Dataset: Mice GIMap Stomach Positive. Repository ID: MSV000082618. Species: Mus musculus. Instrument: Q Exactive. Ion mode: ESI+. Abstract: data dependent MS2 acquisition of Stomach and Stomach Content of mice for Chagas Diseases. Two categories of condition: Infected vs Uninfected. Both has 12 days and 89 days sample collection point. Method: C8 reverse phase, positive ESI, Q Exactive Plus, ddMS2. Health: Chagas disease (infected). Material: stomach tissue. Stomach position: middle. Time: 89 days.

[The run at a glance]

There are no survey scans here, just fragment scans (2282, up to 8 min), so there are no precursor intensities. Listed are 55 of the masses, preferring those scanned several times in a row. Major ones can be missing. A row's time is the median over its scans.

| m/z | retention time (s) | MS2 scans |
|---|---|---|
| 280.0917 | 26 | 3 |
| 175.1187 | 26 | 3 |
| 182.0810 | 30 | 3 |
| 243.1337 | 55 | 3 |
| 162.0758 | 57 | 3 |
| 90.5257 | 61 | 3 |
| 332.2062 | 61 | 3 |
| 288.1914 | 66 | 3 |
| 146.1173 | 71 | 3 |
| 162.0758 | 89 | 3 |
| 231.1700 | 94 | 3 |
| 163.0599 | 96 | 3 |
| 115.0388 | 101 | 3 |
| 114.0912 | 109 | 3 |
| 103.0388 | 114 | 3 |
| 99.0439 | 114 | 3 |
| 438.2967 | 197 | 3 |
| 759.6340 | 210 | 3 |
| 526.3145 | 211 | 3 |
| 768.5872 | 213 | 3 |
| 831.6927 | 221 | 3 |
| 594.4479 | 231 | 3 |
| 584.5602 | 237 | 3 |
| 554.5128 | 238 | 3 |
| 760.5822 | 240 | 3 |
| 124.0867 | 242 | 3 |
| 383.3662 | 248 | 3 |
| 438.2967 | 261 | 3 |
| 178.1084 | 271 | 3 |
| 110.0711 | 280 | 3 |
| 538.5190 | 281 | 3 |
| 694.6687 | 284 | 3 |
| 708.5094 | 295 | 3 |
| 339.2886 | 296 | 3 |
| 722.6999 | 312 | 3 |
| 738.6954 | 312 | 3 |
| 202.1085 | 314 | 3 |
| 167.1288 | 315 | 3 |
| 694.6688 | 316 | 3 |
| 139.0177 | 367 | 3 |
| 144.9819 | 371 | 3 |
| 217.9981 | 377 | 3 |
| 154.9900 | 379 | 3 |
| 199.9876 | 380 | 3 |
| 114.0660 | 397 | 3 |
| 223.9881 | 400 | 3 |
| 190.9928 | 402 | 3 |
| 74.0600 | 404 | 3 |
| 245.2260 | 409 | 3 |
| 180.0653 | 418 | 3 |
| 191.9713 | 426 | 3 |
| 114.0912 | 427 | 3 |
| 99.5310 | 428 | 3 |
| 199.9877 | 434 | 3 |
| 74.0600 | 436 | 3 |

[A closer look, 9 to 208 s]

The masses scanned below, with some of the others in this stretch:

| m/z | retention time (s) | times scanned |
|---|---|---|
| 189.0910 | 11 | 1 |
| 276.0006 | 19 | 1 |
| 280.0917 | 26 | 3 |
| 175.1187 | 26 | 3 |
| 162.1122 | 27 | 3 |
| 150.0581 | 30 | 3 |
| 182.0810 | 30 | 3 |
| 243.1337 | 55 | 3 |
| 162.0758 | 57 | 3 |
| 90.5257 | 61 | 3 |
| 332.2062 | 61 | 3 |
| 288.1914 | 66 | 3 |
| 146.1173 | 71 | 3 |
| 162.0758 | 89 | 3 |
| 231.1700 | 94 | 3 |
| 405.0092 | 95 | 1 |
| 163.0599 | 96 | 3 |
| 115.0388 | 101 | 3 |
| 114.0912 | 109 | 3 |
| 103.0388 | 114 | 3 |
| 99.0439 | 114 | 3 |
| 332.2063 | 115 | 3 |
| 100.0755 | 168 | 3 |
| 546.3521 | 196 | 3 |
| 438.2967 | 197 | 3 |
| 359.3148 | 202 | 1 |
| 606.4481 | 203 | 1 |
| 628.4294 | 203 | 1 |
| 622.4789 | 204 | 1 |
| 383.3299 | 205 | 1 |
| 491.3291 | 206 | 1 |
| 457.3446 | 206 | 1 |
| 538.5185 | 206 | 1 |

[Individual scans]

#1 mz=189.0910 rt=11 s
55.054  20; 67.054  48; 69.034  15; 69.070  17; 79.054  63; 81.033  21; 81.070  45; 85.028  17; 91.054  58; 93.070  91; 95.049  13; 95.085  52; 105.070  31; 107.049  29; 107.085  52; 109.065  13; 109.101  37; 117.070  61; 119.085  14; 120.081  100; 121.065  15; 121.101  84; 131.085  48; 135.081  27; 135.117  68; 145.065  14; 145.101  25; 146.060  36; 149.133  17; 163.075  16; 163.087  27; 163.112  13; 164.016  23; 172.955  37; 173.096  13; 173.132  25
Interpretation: Neutral losses: CO2 to 145.101. Fragments with one fitting formula: 145.101 C11H13+, 135.081 C9H11O+, 131.085 C10H11+, 121.065 C8H9O+, 120.081 C8H10N+, 119.085 C9H11+, 117.070 C9H9+, 109.101 C8H13+, 109.065 C7H9O+, 107.085 C8H11+, 107.049 C7H7O+, 105.070 C8H9+, 95.085 C7H11+, 95.049 C6H7O+, 93.070 C7H9+, 91.054 C7H7+, 85.028 C4H5O2+, 81.070 C6H9+, 81.033 C5H5O+, 79.054 C6H7+, 69.070 C5H9+, 69.034 C4H5O+, 67.054 C5H7+, 55.054 C4H7+. Often a marker: 120.081 (phenylalanine immonium), 91.054 (benzyl or tropylium); isomers are possible. No formula scored well. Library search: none.

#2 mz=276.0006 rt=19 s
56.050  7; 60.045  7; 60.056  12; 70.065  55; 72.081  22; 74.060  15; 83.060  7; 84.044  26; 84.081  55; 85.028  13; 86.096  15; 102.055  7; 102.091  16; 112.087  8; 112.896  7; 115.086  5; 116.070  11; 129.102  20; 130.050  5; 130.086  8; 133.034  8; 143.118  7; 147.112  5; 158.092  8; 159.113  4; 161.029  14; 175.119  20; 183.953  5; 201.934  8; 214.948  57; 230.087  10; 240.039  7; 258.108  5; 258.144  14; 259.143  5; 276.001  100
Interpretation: Tentative composition C5H13KNNaO6P+. Another ion of the same compound would help confirm this.
Peaks:
- 56.050 C3H6N+
- 60.045 C2H6NO+
- 70.065 C4H8N+
- 72.081 C4H10N+
- 74.060 C3H8NO+
- 84.044 C4H6NO+
- 84.081 C5H10N+
- 85.028 C4H5O2+
- 102.055 C4H8NO2+
- 102.091 C5H12NO+ loss of HKNaO5P
- 116.070 C5H10NO2+
- 130.050 C5H8NO3+
- 183.953 C2H5KNNaO3P+ loss of C3H8O3
- 214.948 C3H6KNaO5P+ loss of C2H7NO
- 276.001 C5H13KNNaO6P+ (precursor)

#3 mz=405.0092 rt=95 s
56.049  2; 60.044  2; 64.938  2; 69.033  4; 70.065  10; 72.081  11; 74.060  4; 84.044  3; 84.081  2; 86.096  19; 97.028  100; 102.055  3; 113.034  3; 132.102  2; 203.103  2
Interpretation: [M+H]+ of C9H14N2O12P2, probably Uridine 5'-diphosphate, O=c1ccn(C2OC(COP(=O)(O)OP(=O)(O)O)C(O)C2O)c(=O)[nH]1. Likely class: Pyrimidine nucleotides.
Chance of each structure for C9H14N2O12P2 [M+H]+:
- 73% Uridine 5'-diphosphate, O=c1ccn(C2OC(COP(=O)(O)OP(=O)(O)O)C(O)C2O)c(=O)[nH]1
- 27% something else
Peaks:
- 69.033 C4H5O+
- 70.065 C4H8N+
- 72.081 C4H10N+
- 86.096 C5H12N+
- 97.028 C5H5O2+

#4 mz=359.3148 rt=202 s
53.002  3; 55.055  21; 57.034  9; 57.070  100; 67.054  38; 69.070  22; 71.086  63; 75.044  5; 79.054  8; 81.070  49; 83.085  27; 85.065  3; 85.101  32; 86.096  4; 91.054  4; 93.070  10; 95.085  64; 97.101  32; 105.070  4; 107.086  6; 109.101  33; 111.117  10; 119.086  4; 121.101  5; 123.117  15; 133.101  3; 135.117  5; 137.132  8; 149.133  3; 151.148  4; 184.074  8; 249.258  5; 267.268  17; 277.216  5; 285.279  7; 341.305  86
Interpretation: Ion C21H43O4+, likely [M+H]+ of C21H42O4; structure open. Likely class: Glycerolipids.
Peaks:
- 55.055 C4H7+
- 57.034 C3H5O+
- 57.070 C4H9+
- 67.054 C5H7+
- 69.070 C5H9+
- 71.086 C5H11+
- 75.044 C3H7O2+
- 79.054 C6H7+
- 81.070 C6H9+
- 83.085 C6H11+
- 85.101 C6H13+
- 91.054 C7H7+
- 93.070 C7H9+
- 95.085 C7H11+
- 97.101 C7H13+
- 107.086 C8H11+
- 109.101 C8H13+
- 111.117 C8H15+
- 121.101 C9H13+
- 123.117 C9H15+
- 135.117 C10H15+
- 137.132 C10H17+
- 249.258 C18H33+
- 267.268 C18H35O+ loss of C3H8O3
- 285.279 C18H37O2+ loss of C3H6O2
- 341.305 C21H41O3+ loss of H2O

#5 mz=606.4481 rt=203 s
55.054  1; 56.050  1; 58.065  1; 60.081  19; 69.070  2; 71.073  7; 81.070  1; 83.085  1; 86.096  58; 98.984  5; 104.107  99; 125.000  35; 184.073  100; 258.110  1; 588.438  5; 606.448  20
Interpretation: Level 3: LPC 24:1 | C32H64NO7P | [M+H]+.
Peaks:
- 60.081 C3H10N+
- 86.096 C5H12N+
- 98.984 H4O4P+
- 104.107 C5H14NO+
- 125.000 C2H6O4P+
- 184.073 C5H15NO4P+
- 588.438 C32H63NO6P+ loss of H2O
- 606.448 C32H65NO7P+ (precursor)

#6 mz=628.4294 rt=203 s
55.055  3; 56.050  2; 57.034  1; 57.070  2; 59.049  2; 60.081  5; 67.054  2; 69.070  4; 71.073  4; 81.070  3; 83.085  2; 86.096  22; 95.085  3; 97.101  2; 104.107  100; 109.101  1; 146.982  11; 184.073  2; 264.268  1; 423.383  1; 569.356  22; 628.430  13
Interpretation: Comes out with scan 5, and together they fit one molecule, C32H64NO7P, as [M+H]+ there and [M+Na]+ here. Lipid LPC 24:1 (C32H64NO7P, [M+Na]+); chains and positions are not fixed.
Peaks:
- 60.081 C3H10N+
- 86.096 C5H12N+
- 104.107 C5H14NO+
- 146.982 C2H5NaO4P+
- 569.356 C29H55NaO7P+ loss of C3H9N
- 628.430 C32H64NNaO7P+ (precursor)

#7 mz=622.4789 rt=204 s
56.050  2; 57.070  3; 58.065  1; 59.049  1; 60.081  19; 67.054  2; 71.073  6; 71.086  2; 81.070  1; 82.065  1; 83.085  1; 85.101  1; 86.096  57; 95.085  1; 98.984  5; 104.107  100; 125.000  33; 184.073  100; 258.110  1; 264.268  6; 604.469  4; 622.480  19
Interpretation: Composition C33H69NO7P+; not identified further. Likely class: Glycerophospholipids.
Peaks:
- 60.081 C3H10N+
- 86.096 C5H12N+
- 98.984 H4O4P+
- 104.107 C5H14NO+
- 125.000 C2H6O4P+
- 184.073 C5H15NO4P+
- 264.268 C18H34N+
- 622.480 C33H69NO7P+ (precursor)

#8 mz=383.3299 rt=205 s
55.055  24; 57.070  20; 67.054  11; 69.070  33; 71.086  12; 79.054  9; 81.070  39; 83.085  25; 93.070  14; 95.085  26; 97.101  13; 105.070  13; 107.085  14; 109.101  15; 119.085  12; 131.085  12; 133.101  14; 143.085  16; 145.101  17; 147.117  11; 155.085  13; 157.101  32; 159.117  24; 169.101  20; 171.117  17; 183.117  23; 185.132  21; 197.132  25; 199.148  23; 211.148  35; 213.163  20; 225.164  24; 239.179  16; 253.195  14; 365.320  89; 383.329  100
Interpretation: Composition C27H43O+; not identified further.
Peaks:
- 55.055 C4H7+
- 57.070 C4H9+
- 67.054 C5H7+
- 69.070 C5H9+
- 71.086 C5H11+
- 79.054 C6H7+
- 81.070 C6H9+
- 83.085 C6H11+
- 93.070 C7H9+
- 95.085 C7H11+
- 97.101 C7H13+
- 105.070 C8H9+
- 107.085 C8H11+
- 109.101 C8H13+
- 119.085 C9H11+
- 131.085 C10H11+
- 133.101 C10H13+
- 143.085 C11H11+
- 145.101 C11H13+
- 147.117 C11H15+
- 155.085 C12H11+
- 157.101 C12H13+
- 159.117 C12H15+
- 169.101 C13H13+
- 171.117 C13H15+
- 183.117 C14H15+
- 185.132 C14H17+ loss of C13H26O
- 197.132 C15H17+ loss of C12H26O
- 199.148 C15H19+ loss of C12H24O
- 211.148 C16H19+ loss of C11H24O
- 213.163 C16H21+ loss of C11H22O
- 225.164 C17H21+ loss of C10H22O
- 239.179 C18H23+ loss of C9H20O
- 253.195 C19H25+ loss of C8H18O
- 365.320 C27H41+ loss of H2O
- 383.329 C27H43O+ (precursor)

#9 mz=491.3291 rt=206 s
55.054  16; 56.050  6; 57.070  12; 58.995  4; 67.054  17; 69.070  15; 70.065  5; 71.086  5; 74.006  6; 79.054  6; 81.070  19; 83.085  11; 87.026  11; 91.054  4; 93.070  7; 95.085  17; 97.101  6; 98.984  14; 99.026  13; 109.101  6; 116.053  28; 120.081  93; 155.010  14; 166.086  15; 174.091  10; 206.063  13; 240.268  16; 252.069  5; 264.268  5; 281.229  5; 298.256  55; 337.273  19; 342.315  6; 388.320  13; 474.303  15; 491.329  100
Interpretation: Ion C28H47N2O3S+, likely [M+H]+ of C28H46N2O3S; structure open. Likely class: Carboxylic acids and derivatives.
Chance of each structure for C28H46N2O3S [M+H]+:
- 17% CCCCCCCCCCCCCCCC1NC(C(=O)NC(Cc2ccccc2)C(=O)O)CS1 (in silico)
- 83% something else
Peaks:
- 55.054 C4H7+
- 56.050 C3H6N+
- 57.070 C4H9+
- 58.995 C2H3S+
- 67.054 C5H7+
- 69.070 C5H9+
- 70.065 C4H8N+
- 71.086 C5H11+
- 74.006 C2H4NS+
- 79.054 C6H7+
- 81.070 C6H9+
- 83.085 C6H11+
- 87.026 C4H7S+
- 91.054 C7H7+
- 93.070 C7H9+
- 95.085 C7H11+
- 97.101 C7H13+
- 99.026 C5H7S+
- 109.101 C8H13+
- 116.053 C5H10NS+
- 120.081 C8H10N+
- 166.086 C9H12NO2+
- 174.091 C11H12NO+
- 206.063 C11H12NOS+
- 240.268 C16H34N+
- 252.069 C12H14NO3S+
- 264.268 C18H34N+
- 281.229 C18H33S+
- 298.256 C18H36NS+ loss of C10H11NO3
- 337.273 C21H37O3+ loss of C7H10N2S
- 342.315 C24H40N+ loss of C4H7NO3S
- 388.320 C25H42NO2+ loss of C3H5NOS
- 474.303 C28H44NO3S+ loss of NH3
- 491.329 C28H47N2O3S+ (precursor)

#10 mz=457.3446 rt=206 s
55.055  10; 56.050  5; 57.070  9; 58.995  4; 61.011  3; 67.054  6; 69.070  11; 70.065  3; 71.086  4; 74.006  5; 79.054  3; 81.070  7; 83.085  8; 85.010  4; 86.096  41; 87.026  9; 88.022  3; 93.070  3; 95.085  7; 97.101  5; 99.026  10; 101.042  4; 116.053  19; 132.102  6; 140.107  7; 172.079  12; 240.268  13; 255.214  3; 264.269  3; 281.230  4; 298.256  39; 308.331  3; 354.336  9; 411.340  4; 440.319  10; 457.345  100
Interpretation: Ion C25H49N2O3S+, likely [M+H]+ of C25H48N2O3S; structure open. Likely class: Carboxylic acids and derivatives.
Peaks:
- 55.055 C4H7+
- 56.050 C3H6N+
- 57.070 C4H9+
- 58.995 C2H3S+
- 61.011 C2H5S+
- 67.054 C5H7+
- 69.070 C5H9+
- 70.065 C4H8N+
- 71.086 C5H11+
- 74.006 C2H4NS+
- 79.054 C6H7+
- 81.070 C6H9+
- 83.085 C6H11+
- 85.010 C4H5S+
- 86.096 C5H12N+
- 87.026 C4H7S+
- 88.022 C3H6NS+
- 93.070 C7H9+
- 95.085 C7H11+
- 97.101 C7H13+
- 99.026 C5H7S+
- 101.042 C5H9S+
- 116.053 C5H10NS+
- 132.102 C6H14NO2+
- 140.107 C8H14NO+
- 172.079 C8H14NOS+
- 240.268 C16H34N+
- 255.214 C16H31S+
- 264.269 C18H34N+ loss of C7H15NO3S
- 281.230 C18H33S+ loss of C7H16N2O3
- 298.256 C18H36NS+ loss of C7H13NO3
- 308.331 C21H42N+ loss of C4H7NO3S
- 354.336 C22H44NO2+ loss of C3H5NOS
- 411.340 C24H47N2OS+ loss of CH2O2
- 440.319 C25H46NO3S+ loss of NH3
- 457.345 C25H49N2O3S+ (precursor)

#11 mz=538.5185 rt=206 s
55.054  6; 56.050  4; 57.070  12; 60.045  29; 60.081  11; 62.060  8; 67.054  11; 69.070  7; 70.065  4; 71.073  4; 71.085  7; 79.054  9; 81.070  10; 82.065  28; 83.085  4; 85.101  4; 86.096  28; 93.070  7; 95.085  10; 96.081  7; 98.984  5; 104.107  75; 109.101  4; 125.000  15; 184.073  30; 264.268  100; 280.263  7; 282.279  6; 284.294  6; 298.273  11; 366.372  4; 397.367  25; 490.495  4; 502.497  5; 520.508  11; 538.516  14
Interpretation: Cer 18:1;O2/16:0, C34H67NO3, [M+H]+; ceramide by its class-specific fragments.
Peaks:
- 55.054 C4H7+
- 57.070 C4H9+
- 60.045 C2H6NO+
- 62.060 C2H8NO+
- 67.054 C5H7+
- 69.070 C5H9+
- 71.085 C5H11+
- 79.054 C6H7+
- 81.070 C6H9+
- 82.065 C5H8N+
- 83.085 C6H11+
- 85.101 C6H13+
- 93.070 C7H9+
- 95.085 C7H11+
- 96.081 C6H10N+
- 264.268 C18H34N+
- 280.263 C18H34NO+
- 282.279 C18H36NO+
- 284.294 C18H38NO+
- 298.273 C18H36NO2+
- 397.367 C25H49O3+ loss of C9H19N
- 502.497 C34H64NO+ loss of 2 H2O
- 520.508 C34H66NO2+ loss of H2O
- 538.516 C34H68NO3+ (precursor)

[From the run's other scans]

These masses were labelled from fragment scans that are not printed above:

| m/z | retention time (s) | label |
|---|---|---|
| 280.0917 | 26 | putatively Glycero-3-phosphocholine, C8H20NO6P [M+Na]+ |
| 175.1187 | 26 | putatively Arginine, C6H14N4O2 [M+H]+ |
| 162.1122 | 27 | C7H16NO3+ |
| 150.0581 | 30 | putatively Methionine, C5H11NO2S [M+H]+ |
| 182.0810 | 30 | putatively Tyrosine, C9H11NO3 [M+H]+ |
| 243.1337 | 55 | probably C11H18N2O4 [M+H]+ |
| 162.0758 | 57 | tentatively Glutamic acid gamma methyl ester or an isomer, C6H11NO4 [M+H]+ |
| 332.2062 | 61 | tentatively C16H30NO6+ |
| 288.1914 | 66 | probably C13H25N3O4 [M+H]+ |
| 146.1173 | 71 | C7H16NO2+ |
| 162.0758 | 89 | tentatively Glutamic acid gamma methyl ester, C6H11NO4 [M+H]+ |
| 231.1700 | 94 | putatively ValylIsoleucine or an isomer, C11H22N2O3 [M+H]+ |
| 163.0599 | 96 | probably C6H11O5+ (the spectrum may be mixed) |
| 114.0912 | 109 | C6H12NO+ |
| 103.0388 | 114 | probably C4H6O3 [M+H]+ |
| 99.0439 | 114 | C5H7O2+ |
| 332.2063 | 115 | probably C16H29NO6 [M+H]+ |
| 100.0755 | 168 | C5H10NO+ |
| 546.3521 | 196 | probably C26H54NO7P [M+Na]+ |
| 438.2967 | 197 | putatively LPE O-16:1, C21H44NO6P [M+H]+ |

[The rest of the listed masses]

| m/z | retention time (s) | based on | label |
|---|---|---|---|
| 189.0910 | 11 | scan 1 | not assigned |
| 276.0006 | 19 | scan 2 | tentatively C5H13KNNaO6P+ |
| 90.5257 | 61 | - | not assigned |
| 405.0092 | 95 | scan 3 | likely Uridine 5'-diphosphate, C9H14N2O12P2 [M+H]+ |
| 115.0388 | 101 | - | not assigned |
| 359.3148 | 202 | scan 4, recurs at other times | probably C21H42O4 [M+H]+ (perhaps background, or a peak's tail) |
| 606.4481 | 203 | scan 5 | LPC 24:1, C32H64NO7P [M+H]+ |
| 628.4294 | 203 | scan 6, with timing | probably [M+Na]+ of the molecule that gives 606.4481 (LPC 24:1) |
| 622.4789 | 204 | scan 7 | C33H69NO7P+ |
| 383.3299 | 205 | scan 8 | C27H43O+ |
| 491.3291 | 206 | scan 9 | probably C28H46N2O3S [M+H]+ |
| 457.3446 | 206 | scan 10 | probably C25H48N2O3S [M+H]+ |
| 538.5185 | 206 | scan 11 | Cer 18:1;O2/16:0, C34H67NO3 [M+H]+ |

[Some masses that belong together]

- At 203 s, 2 masses probably come from one molecule, LPC 24:1 (C32H64NO7P): 606.4481 [M+H]+ and 628.4294 [M+Na]+.